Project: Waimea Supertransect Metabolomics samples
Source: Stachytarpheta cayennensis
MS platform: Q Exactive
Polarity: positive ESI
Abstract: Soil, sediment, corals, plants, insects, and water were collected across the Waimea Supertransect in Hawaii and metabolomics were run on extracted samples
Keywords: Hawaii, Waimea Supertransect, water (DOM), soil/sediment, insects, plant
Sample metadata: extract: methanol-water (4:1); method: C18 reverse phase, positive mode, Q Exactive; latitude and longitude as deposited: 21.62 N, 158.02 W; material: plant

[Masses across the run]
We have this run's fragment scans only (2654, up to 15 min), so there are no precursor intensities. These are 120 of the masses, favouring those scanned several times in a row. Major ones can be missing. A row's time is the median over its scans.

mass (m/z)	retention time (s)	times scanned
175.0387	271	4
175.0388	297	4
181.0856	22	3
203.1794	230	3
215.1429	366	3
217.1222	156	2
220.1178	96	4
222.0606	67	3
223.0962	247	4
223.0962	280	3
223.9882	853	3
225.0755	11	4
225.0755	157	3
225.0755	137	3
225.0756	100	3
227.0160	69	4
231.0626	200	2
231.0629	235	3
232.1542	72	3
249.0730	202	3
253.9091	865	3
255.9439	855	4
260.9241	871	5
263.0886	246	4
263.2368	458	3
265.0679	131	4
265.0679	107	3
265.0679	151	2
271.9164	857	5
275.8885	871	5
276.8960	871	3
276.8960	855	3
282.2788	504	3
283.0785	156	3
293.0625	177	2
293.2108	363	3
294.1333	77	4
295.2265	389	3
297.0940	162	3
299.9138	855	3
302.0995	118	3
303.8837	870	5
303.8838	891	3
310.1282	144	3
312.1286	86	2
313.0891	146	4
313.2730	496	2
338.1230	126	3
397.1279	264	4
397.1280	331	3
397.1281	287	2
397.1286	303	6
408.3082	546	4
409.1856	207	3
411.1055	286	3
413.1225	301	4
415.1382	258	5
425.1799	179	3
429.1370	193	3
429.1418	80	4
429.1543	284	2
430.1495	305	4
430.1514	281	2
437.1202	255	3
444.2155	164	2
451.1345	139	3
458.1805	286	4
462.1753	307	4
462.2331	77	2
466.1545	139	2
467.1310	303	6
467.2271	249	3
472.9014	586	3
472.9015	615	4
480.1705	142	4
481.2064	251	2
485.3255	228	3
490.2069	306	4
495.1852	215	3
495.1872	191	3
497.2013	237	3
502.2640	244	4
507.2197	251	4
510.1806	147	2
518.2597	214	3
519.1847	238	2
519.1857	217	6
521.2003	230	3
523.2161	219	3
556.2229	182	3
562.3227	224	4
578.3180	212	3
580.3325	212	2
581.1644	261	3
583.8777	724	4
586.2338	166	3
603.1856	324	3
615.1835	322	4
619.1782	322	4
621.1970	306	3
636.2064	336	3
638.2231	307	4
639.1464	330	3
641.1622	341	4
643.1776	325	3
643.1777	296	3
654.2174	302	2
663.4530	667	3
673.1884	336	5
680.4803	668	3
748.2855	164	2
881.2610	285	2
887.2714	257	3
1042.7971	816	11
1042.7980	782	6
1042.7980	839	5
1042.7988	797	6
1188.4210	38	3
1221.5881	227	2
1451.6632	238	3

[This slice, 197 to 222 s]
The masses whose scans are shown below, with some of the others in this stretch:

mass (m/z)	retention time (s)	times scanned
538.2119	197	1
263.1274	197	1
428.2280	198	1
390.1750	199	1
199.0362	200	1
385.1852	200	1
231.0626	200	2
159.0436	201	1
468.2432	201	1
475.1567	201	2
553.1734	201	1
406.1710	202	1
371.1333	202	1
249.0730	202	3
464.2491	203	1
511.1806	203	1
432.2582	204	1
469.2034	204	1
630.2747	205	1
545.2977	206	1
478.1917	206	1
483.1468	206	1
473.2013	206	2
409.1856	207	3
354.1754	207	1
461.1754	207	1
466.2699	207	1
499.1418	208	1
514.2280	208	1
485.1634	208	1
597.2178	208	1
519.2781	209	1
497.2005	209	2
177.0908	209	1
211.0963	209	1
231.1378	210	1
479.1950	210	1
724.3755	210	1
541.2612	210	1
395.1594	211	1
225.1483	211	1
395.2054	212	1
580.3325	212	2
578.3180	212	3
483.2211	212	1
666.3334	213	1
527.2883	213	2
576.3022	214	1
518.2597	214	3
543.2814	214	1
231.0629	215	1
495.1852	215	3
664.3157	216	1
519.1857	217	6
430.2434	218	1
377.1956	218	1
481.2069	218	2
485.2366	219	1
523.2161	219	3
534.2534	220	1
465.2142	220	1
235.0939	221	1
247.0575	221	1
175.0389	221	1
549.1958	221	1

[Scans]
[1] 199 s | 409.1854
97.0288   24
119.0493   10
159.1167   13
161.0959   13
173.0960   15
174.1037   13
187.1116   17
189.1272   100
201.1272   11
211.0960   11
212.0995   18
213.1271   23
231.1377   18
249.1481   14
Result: Tentative composition C21H29O8+. A better scan would help confirm this.
Peak assignments: 97.0288: C5H5O2+ | 119.0493: C8H7O+ | 159.1167: C12H15+ | 161.0959: C11H13O+ | 173.0960: C12H13O+ | 174.1037: C12H14O+• | 187.1116: C13H15O+ | 189.1272: C13H17O+ | 201.1272: C14H17O+ | 211.0960: C11H15O4+ | 213.1271: C15H17O+ | 231.1377: C15H19O2+ | 249.1481: C15H21O3+

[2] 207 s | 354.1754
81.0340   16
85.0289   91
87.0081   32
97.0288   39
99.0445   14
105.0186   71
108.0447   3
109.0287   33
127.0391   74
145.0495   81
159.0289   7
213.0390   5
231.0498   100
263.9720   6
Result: Likely formula C14H24O9 ([M+NH4]+, ion C14H28NO9+).
Peak assignments: 81.0340: C5H5O+ | 85.0289: C4H5O2+ | 87.0081: C3H3O3+ | 97.0288: C5H5O2+ | 99.0445: C5H7O2+ | 105.0186: C3H5O4+ | 109.0287: C6H5O2+ | 127.0391: C6H7O3+ | 145.0495: C6H9O4+ | 159.0289: C6H7O5+
Structure candidates for C14H24O9 [M+NH4]+, most likely first: CC(C)CCOC1OC(COC(=O)CC(=O)O)C(O)C(O)C1O (in silico): 7% | CCCCCOC1OC(COC(=O)CC(=O)O)C(O)C(O)C1O (in silico): 5% | not listed: 88%

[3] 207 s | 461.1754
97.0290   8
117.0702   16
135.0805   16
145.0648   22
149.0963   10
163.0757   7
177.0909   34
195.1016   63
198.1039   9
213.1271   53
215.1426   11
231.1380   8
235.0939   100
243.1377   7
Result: Low-mass fragments fit 149.0963 C10H13O+, 135.0805 C9H11O+, 117.0702 C9H9+, 97.0290 C5H5O2+.

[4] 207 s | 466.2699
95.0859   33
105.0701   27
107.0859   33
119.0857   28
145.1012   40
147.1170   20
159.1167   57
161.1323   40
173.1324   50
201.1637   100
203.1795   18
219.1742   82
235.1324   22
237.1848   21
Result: Tentative formulas, best first: C27H36N3O4+, score 0.70. The first would be C27H35N3O4 as [M+H]+. Assuming C27H36N3O4+: fragments: 237.1848 C15H25O2+, 235.1324 C14H19O3+, 219.1742 C15H23O+, 203.1795 C15H23+, 201.1637 C15H21+, 173.1324 C13H17+, 161.1323 C12H17+, 159.1167 C12H15+, 147.1170 C11H15+, 145.1012 C11H13+, 119.0857 C9H11+, 107.0859 C8H11+, 105.0701 C8H9+, 95.0859 C7H11+.

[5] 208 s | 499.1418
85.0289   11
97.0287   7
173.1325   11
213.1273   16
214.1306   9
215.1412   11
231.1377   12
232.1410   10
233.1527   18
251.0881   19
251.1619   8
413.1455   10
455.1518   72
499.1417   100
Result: Likely formula C20H28O13 ([M+Na]+, ion C20H28NaO13+).
Peak assignments: 85.0289: C4H5O2+ | 97.0287: C5H5O2+ | 173.1325: C13H17+ | 213.1273: C15H17O+ | 215.1412: C13H20NaO+ | 231.1377: C15H19O2+ | 251.1619: C13H24NaO3+ | 413.1455: C19H25O10+ loss of CH3NaO3 | 455.1518: C19H28NaO11+ loss of CO2 | 499.1417: precursor

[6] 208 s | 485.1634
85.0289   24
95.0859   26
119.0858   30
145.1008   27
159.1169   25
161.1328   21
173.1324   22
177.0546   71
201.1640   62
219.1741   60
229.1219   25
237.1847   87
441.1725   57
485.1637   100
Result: Likely formula C20H30O12 ([M+Na]+, ion C20H30NaO12+).
Peak assignments: 85.0289: C4H5O2+ | 95.0859: C7H11+ | 119.0858: C9H11+ | 145.1008: C11H13+ | 159.1169: C12H15+ | 161.1328: C12H17+ | 173.1324: C13H17+ | 177.0546: C10H9O3+ | 201.1640: C15H21+ | 219.1741: C15H23O+ | 229.1219: C15H17O2+ | 237.1847: C15H25O2+ | 441.1725: C19H30NaO10+ loss of CO2 | 485.1637: precursor

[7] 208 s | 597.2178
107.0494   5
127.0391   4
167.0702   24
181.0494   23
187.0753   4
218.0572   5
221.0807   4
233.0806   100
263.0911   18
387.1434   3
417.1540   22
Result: Tentatively COc1cc(C(=O)C2COC(c3cc(OC)c(OC4OC(CO)C(O)C(O)C4O)c(OC)c3)C2CO)cc(OC)c1O or a related isomer (C28H36O14, [M+H]+).
Peak assignments: 107.0494: C7H7O+ | 127.0391: C6H7O3+ | 167.0702: C9H11O3+ | 181.0494: C9H9O4+ | 187.0753: C12H11O2+ | 233.0806: C13H13O4+ | 263.0911: C14H15O5+ | 417.1540: C22H25O8+

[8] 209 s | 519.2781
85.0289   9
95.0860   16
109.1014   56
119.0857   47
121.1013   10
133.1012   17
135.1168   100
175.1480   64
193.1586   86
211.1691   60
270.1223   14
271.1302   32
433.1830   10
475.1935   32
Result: Likely formula C25H42O11 ([M+H]+, ion C25H43O11+). Class: Fatty Acyls.
Peak assignments: 85.0289: C4H5O2+ | 95.0860: C7H11+ | 109.1014: C8H13+ | 119.0857: C9H11+ | 121.1013: C9H13+ | 133.1012: C10H13+ | 135.1168: C10H15+ | 175.1480: C13H19+ | 193.1586: C13H21O+ | 211.1691: C13H23O2+

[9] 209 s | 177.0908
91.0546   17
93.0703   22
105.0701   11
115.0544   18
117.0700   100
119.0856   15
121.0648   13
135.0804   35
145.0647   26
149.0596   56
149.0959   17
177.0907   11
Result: Ion formula C11H13O2+; adduct and structure open.
Peak assignments: 91.0546: C7H7+ loss of C4H6O2 | 93.0703: C7H9+ loss of C4H4O2 | 105.0701: C8H9+ loss of C3H4O2 | 115.0544: C9H7+ loss of C2H6O2 | 117.0700: C9H9+ loss of C2H4O2 | 119.0856: C9H11+ loss of C2H2O2 | 121.0648: C8H9O+ loss of C3H4O | 135.0804: C9H11O+ loss of C2H2O | 145.0647: C10H9O+ loss of CH4O | 149.0596: C9H9O2+ loss of C2H4 | 149.0959: C10H13O+ loss of CO | 177.0907: precursor

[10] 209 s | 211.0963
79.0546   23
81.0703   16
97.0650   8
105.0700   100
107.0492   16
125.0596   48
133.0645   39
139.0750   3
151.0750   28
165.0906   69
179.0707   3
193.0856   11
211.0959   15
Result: Ion formula C11H15O4+; adduct and structure open.
Peak assignments: 79.0546: C6H7+ | 81.0703: C6H9+ | 97.0650: C6H9O+ | 105.0700: C8H9+ | 107.0492: C7H7O+ | 125.0596: C7H9O2+ loss of C4H6O2 | 133.0645: C9H9O+ loss of C2H6O3 | 151.0750: C9H11O2+ loss of C2H4O2 | 165.0906: C10H13O2+ loss of CH2O2 | 193.0856: C11H13O3+ loss of H2O | 211.0959: precursor
Structure candidates for C11H14O4 [M+H]+, most likely first: COC(=O)C1CC=CC2(C)COC(=O)C12: 4% | COC(=O)C1CC=CC2C(C)OC(=O)C12: 3% | COC(=O)C1COC(=O)C2=C(C)CCC21 (in silico): 3% | not listed: 90%

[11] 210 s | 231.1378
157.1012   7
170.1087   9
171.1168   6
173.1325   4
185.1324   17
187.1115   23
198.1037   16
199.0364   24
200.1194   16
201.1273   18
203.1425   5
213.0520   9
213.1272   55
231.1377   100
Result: Ion formula C15H19O2+; adduct and structure open. Possibly formed in the source.
Peak assignments: 157.1012: C12H13+ loss of C3H6O2 | 170.1087: C13H14+• | 171.1168: C13H15+ loss of C2H4O2 | 173.1325: C13H17+ loss of C2H2O2 | 185.1324: C14H17+ loss of CH2O2 | 187.1115: C13H15O+ loss of C2H4O | 198.1037: C14H14O+• | 200.1194: C14H16O+• | 201.1273: C14H17O+ loss of CH2O | 203.1425: C14H19O+ loss of CO | 213.1272: C15H17O+ loss of H2O | 231.1377: precursor

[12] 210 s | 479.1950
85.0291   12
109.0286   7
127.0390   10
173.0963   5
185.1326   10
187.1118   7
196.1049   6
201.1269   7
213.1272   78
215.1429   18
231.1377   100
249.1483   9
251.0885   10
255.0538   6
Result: Likely formula C20H28O12 ([M+NH4]+, ion C20H32NO12+). The selected precursor is its M+1 isotope peak.

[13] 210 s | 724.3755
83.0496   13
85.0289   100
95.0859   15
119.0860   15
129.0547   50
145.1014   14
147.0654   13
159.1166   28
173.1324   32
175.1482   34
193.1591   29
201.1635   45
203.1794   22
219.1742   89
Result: Likely formula C33H54O16 ([M+NH4]+, ion C33H58NO16+).
Peak assignments: 83.0496: C5H7O+ | 85.0289: C4H5O2+ | 95.0859: C7H11+ | 119.0860: C9H11+ | 129.0547: C6H9O3+ | 145.1014: C11H13+ | 147.0654: C6H11O4+ | 159.1166: C12H15+ | 173.1324: C13H17+ | 175.1482: C13H19+ | 193.1591: C13H21O+ | 201.1635: C15H21+ | 203.1794: C15H23+ | 219.1742: C15H23O+
Structure candidates for C33H54O16 [M+NH4]+, most likely first: CC(C=CC1=C(C)CC(OC2OC(CO)C(O)C(O)C2O)CC1(C)C)=CCOC1OC(COC2OC(C)C(O)C(O)C2O)C(O)C(O)C1O: 14% | not listed: 86%

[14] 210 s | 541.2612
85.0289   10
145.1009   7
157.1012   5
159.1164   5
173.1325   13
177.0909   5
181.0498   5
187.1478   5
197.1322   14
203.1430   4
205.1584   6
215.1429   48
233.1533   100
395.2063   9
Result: Elutes with scan 8, and the two masses fit one molecule, C25H42O11, as [M+H]+ there and [M+Na]+ here. The ion is then C25H42NaO11+.
Peak assignments: 85.0289: C4H5O2+ | 145.1009: C11H13+ | 157.1012: C12H13+ | 159.1164: C12H15+ | 173.1325: C13H17+ | 177.0909: C11H13O2+ | 181.0498: C9H9O4+ | 187.1478: C14H19+ | 197.1322: C15H17+ | 205.1584: C14H21O+ | 215.1429: C15H19O+ | 233.1533: C15H21O2+ | 395.2063: C21H31O7+

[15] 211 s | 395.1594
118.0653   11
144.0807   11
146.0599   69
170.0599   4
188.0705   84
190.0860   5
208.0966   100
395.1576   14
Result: Likely formula C22H22N2O5 ([M+H]+, ion C22H23N2O5+).
Peak assignments: 118.0653: C8H8N+ | 144.0807: C10H10N+ | 146.0599: C9H8NO+ | 188.0705: C11H10NO2+ | 190.0860: C11H12NO2+ | 208.0966: C11H14NO3+ | 395.1576: precursor

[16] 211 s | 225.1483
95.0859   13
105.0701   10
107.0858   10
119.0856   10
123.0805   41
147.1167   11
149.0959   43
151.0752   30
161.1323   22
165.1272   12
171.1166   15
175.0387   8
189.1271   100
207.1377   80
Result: Likely formula C13H20O3 ([M+H]+, ion C13H21O3+).
Peak assignments: 95.0859: C7H11+ | 105.0701: C8H9+ | 107.0858: C8H11+ | 119.0856: C9H11+ | 123.0805: C8H11O+ | 147.1167: C11H15+ loss of C2H6O3 | 149.0959: C10H13O+ loss of C3H8O2 | 151.0752: C9H11O2+ loss of C4H10O | 161.1323: C12H17+ loss of CH2O2 + H2O | 165.1272: C11H17O+ loss of C2H4O2 | 171.1166: C13H15+ loss of 3 H2O | 189.1271: C13H17O+ loss of 2 H2O | 207.1377: C13H19O2+ loss of H2O

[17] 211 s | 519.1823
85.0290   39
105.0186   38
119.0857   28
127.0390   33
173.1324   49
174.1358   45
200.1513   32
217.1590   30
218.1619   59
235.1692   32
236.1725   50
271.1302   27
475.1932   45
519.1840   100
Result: Likely formula C24H32O11 ([M+Na]+, ion C24H32NaO11+). A better scan would help confirm this.
Peak assignments: 85.0290: C4H5O2+ | 105.0186: C3H5O4+ | 119.0857: C9H11+ | 127.0390: C6H7O3+ | 173.1324: C13H17+ | 217.1590: C15H21O+ | 235.1692: C15H23O2+ | 271.1302: C15H20NaO3+ | 475.1932: C23H32NaO9+ loss of CO2 | 519.1840: precursor

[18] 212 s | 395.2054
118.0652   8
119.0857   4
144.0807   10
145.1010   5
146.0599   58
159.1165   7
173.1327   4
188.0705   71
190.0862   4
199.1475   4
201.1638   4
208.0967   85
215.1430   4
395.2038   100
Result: Low-mass fragments fit 159.1165 C12H15+, 145.1010 C11H13+, 144.0807 C10H10N+, 119.0857 C9H11+, 118.0652 C8H8N+.

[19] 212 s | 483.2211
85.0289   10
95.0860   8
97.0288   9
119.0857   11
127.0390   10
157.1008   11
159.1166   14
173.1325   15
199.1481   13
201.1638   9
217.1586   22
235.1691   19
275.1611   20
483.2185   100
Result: Tentative formulas, best first: C22H36NaO10+, score 0.16. Precursor loses C12H20O10 to 159.1166. Low-mass fragments fit 173.1325 C13H17+, 159.1166 C12H15+, 157.1008 C12H13+, 127.0390 C6H7O3+, 119.0857 C9H11+, 97.0288 C5H5O2+, 95.0860 C7H11+, 85.0289 C4H5O2+.

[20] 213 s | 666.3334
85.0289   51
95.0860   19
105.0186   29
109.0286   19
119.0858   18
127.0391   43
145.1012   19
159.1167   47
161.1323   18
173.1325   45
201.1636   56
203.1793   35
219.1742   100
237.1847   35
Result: Likely formula C30H48O15 ([M+NH4]+, ion C30H52NO15+).
Peak assignments: 85.0289: C4H5O2+ | 95.0860: C7H11+ | 105.0186: C3H5O4+ | 109.0286: C6H5O2+ | 119.0858: C9H11+ | 127.0391: C6H7O3+ | 145.1012: C11H13+ | 159.1167: C12H15+ | 161.1323: C12H17+ | 173.1325: C13H17+ | 201.1636: C15H21+ | 203.1793: C15H23+ | 219.1742: C15H23O+ | 237.1847: C15H25O2+

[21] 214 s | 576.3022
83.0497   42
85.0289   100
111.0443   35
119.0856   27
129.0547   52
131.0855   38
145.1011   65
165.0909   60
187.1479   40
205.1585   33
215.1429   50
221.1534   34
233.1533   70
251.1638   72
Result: Likely formula C27H42O12 ([M+NH4]+, ion C27H46NO12+).
Peak assignments: 83.0497: C5H7O+ | 85.0289: C4H5O2+ | 111.0443: C6H7O2+ | 119.0856: C9H11+ | 129.0547: C6H9O3+ | 131.0855: C10H11+ | 145.1011: C11H13+ | 165.0909: C10H13O2+ | 187.1479: C14H19+ | 205.1585: C14H21O+ | 215.1429: C15H19O+ | 221.1534: C14H21O2+ | 233.1533: C15H21O2+ | 251.1638: C15H23O3+

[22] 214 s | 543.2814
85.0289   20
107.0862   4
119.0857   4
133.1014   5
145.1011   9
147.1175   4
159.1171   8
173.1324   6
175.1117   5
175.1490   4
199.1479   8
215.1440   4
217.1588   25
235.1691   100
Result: Ion formula C27H43O11+; adduct and structure open. Class: Prenol lipids.
Peak assignments: 85.0289: C4H5O2+ | 107.0862: C8H11+ | 119.0857: C9H11+ | 133.1014: C10H13+ | 145.1011: C11H13+ | 159.1171: C12H15+ | 173.1324: C13H17+ | 175.1117: C12H15O+ | 199.1479: C15H19+ | 215.1440: C15H19O+ | 217.1588: C15H21O+ | 235.1691: C15H23O2+

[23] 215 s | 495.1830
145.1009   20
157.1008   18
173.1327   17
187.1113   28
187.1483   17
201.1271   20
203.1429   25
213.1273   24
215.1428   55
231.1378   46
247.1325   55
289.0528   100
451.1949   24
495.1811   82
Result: Precursor loses CO2 to 451.1949. Low-mass fragments fit 173.1327 C13H17+, 157.1008 C12H13+, 145.1009 C11H13+.

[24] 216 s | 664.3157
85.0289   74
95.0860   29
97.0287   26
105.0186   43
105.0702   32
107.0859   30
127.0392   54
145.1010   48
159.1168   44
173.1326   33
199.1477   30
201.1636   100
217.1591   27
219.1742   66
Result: Likely formula C30H46O15 ([M+NH4]+, ion C30H50NO15+). Class: Prenol lipids.
Peak assignments: 85.0289: C4H5O2+ | 95.0860: C7H11+ | 97.0287: C5H5O2+ | 105.0186: C3H5O4+ | 105.0702: C8H9+ | 107.0859: C8H11+ | 127.0392: C6H7O3+ | 145.1010: C11H13+ | 159.1168: C12H15+ | 173.1326: C13H17+ | 199.1477: C15H19+ | 201.1636: C15H21+ | 217.1591: C15H21O+ | 219.1742: C15H23O+

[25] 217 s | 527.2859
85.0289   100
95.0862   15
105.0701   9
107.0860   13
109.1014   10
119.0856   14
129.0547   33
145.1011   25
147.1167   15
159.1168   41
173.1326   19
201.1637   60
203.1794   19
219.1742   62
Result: Tentative formulas, best first: C27H43O10+, score 0.24; C28H39N4O6+, score 0.13. Low-mass fragments fit 173.1326 C13H17+, 159.1168 C12H15+, 147.1167 C11H15+, 145.1011 C11H13+, 129.0547 C6H9O3+, 119.0856 C9H11+, 109.1014 C8H13+, 107.0860 C8H11+, 105.0701 C8H9+, 85.0289 C4H5O2+.

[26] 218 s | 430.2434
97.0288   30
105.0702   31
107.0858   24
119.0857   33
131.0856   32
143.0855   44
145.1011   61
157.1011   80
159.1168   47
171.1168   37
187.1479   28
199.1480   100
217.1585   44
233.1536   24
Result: Likely formula C21H32O8 ([M+NH4]+, ion C21H36NO8+).
Peak assignments: 97.0288: C5H5O2+ | 105.0702: C8H9+ | 107.0858: C8H11+ | 119.0857: C9H11+ | 131.0856: C10H11+ | 143.0855: C11H11+ | 145.1011: C11H13+ | 157.1011: C12H13+ | 159.1168: C12H15+ | 171.1168: C13H15+ | 187.1479: C14H19+ | 199.1480: C15H19+ | 217.1585: C15H21O+ | 233.1536: C15H21O2+

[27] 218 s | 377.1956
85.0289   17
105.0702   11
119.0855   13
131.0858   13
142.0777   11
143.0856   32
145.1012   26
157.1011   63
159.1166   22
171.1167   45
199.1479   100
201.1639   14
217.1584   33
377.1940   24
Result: Comes out with scan 26, and the two masses fit one molecule, C21H32O8, as [M+NH4]+ there and [M+H-2H2O]+ here. So this ion is probably C21H29O6+.
Peak assignments: 85.0289: C4H5O2+ | 105.0702: C8H9+ | 119.0855: C9H11+ | 131.0858: C10H11+ | 142.0777: C11H10+• | 143.0856: C11H11+ | 145.1012: C11H13+ | 157.1011: C12H13+ | 159.1166: C12H15+ | 171.1167: C13H15+ | 199.1479: C15H19+ | 201.1639: C15H21+ | 217.1584: C15H21O+ | 377.1940: precursor

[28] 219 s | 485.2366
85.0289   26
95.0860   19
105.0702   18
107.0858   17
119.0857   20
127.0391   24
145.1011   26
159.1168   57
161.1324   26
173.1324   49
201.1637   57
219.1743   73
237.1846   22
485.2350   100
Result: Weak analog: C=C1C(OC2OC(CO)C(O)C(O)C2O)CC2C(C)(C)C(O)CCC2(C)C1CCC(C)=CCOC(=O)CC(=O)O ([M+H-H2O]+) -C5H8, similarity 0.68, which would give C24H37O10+. Tentative formulas, best first: C24H37O10+, score 0.80. The first would be C24H36O10 as [M+H]+. Assuming C24H37O10+: fragment formulas: 237.1846 C15H25O2+, 219.1743 C15H23O+, 201.1637 C15H21+, 173.1324 C13H17+, 161.1324 C12H17+, 159.1168 C12H15+, 145.1011 C11H13+, 127.0391 C6H7O3+, 119.0857 C9H11+, 107.0858 C8H11+, 105.0702 C8H9+, 95.0860 C7H11+, 85.0289 C4H5O2+. Precursor loses C12H20O10 to 161.1324.

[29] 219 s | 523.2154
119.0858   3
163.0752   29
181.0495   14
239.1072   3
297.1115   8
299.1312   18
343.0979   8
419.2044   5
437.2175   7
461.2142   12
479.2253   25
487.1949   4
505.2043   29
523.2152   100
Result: Likely formula C24H36O11 ([M+Na]+, ion C24H36NaO11+).
Peak assignments: 119.0858: C9H11+ | 163.0752: C10H11O2+ | 181.0495: C9H9O4+ | 239.1072: C16H15O2+ | 419.2044: C21H32NaO7+ | 437.2175: C23H33O8+ loss of CH3NaO3 | 461.2142: C23H34NaO8+ loss of CH2O3 | 479.2253: C23H36NaO9+ loss of CO2 | 505.2043: C24H34NaO10+ loss of H2O | 523.2152: precursor

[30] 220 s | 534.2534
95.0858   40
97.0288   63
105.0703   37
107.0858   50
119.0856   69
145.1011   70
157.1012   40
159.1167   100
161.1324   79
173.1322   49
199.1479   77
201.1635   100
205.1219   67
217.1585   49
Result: Likely formula C24H36O12 ([M+NH4]+, ion C24H40NO12+).
Peak assignments: 95.0858: C7H11+ | 97.0288: C5H5O2+ | 105.0703: C8H9+ | 107.0858: C8H11+ | 119.0856: C9H11+ | 145.1011: C11H13+ | 157.1012: C12H13+ | 159.1167: C12H15+ | 161.1324: C12H17+ | 173.1322: C13H17+ | 199.1479: C15H19+ | 201.1635: C15H21+ | 205.1219: C13H17O2+ | 217.1585: C15H21O+

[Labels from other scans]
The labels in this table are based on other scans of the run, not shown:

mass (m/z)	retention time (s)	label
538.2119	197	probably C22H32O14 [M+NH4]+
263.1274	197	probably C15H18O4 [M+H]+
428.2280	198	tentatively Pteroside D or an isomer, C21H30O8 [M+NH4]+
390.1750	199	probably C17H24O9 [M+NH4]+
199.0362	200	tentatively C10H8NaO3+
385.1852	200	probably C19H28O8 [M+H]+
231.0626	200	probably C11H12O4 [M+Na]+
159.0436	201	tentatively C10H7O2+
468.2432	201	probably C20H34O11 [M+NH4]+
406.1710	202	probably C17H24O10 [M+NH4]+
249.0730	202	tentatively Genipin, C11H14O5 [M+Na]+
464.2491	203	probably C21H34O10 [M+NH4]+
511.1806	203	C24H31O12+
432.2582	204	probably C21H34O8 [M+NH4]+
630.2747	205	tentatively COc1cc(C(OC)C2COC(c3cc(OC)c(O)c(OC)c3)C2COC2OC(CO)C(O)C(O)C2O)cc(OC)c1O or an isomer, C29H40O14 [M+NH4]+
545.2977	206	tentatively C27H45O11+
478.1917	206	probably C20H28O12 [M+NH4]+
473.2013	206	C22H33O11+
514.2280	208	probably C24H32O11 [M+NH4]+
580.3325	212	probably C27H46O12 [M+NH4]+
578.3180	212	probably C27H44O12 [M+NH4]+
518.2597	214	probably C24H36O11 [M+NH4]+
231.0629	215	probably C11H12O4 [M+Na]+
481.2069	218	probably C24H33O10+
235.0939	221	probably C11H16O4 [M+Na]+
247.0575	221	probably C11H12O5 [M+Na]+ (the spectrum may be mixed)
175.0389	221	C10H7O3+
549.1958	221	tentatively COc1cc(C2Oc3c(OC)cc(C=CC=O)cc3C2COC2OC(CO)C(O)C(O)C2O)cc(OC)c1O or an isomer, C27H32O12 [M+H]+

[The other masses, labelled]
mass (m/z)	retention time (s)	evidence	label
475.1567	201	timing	probably [2M+Na]+ of the molecule that gives 249.0730 (tentatively Genipin)
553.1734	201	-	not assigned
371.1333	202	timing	probably [M+H-H2O]+ of the molecule that gives 406.1710 (C17H24O10)
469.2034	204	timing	probably [M+Na]+ of the molecule that gives 464.2491 (C21H34O10)
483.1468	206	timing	probably [M+Na]+ of the molecule that gives 478.1917 (C20H28O12)
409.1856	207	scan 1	tentatively C21H29O8+
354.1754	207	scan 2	probably C14H24O9 [M+NH4]+
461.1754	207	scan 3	not assigned
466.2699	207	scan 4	not assigned
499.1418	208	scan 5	probably C20H28O13 [M+Na]+
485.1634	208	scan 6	probably C20H30O12 [M+Na]+
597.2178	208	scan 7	tentatively COc1cc(C(=O)C2COC(c3cc(OC)c(OC4OC(CO)C(O)C(O)C4O)c(OC)c3)C2CO)cc(OC)c1O or an isomer, C28H36O14 [M+H]+
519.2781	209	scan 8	probably C25H42O11 [M+H]+
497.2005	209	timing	probably [M+H]+ of the molecule that gives 514.2280 (C24H32O11)
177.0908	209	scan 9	C11H13O2+
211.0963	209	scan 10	C11H15O4+
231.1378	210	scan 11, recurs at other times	C15H19O2+ (perhaps background, or a peak's tail)
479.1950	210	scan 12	perhaps an isotope peak of C20H32NO12+
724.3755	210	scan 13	probably C33H54O16 [M+NH4]+
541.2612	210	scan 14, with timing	probably [M+Na]+ of the molecule that gives 519.2781 (C25H42O11)
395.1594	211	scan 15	probably C22H22N2O5 [M+H]+
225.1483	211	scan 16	probably C13H20O3 [M+H]+
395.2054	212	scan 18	not assigned
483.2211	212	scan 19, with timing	probably [M+H-H2O]+ of the molecule that gives 518.2597 (C24H36O11)
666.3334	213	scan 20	probably C30H48O15 [M+NH4]+
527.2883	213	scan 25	not assigned
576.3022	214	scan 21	probably C27H42O12 [M+NH4]+
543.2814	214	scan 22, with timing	probably [M+H-H2O]+ of the molecule that gives 578.3180 (C27H44O12)
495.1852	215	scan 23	not assigned
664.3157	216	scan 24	probably C30H46O15 [M+NH4]+
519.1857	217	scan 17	probably C24H32O11 [M+Na]+
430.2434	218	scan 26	probably C21H32O8 [M+NH4]+
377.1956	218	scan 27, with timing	probably [M+H-2H2O]+ of the molecule that gives 430.2434 (C21H32O8)
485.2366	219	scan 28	not assigned
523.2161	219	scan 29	probably C24H36O11 [M+Na]+
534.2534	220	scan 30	probably C24H36O12 [M+NH4]+
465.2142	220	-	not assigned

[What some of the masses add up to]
- At 202 s, 2 masses probably come from one molecule, C17H24O10: 406.1710 [M+NH4]+ and 371.1333 [M+H-H2O]+.
- At 202 s, 2 masses probably come from one molecule, tentatively Genipin (C11H14O5): 249.0730 [M+Na]+ and 475.1567 [2M+Na]+.
- At 203 s, 2 masses probably come from one molecule, C21H34O10: 464.2491 [M+NH4]+ and 469.2034 [M+Na]+.
- At 206 s, 2 masses probably come from one molecule, C20H28O12: 478.1917 [M+NH4]+ and 483.1468 [M+Na]+.
- At 208 s, 2 masses probably come from one molecule, C24H32O11: 514.2280 [M+NH4]+ and 497.2005 [M+H]+.
- At 209 s, 2 masses probably come from one molecule, C25H42O11: 519.2781 [M+H]+ and 541.2612 [M+Na]+.
- At 212 s, 2 masses probably come from one molecule, C27H44O12: 578.3180 [M+NH4]+ and 543.2814 [M+H-H2O]+.
- At 214 s, 2 masses probably come from one molecule, C24H36O11: 518.2597 [M+NH4]+ and 483.2211 [M+H-H2O]+.
- At 218 s, 2 masses probably come from one molecule, C21H32O8: 430.2434 [M+NH4]+ and 377.1956 [M+H-2H2O]+.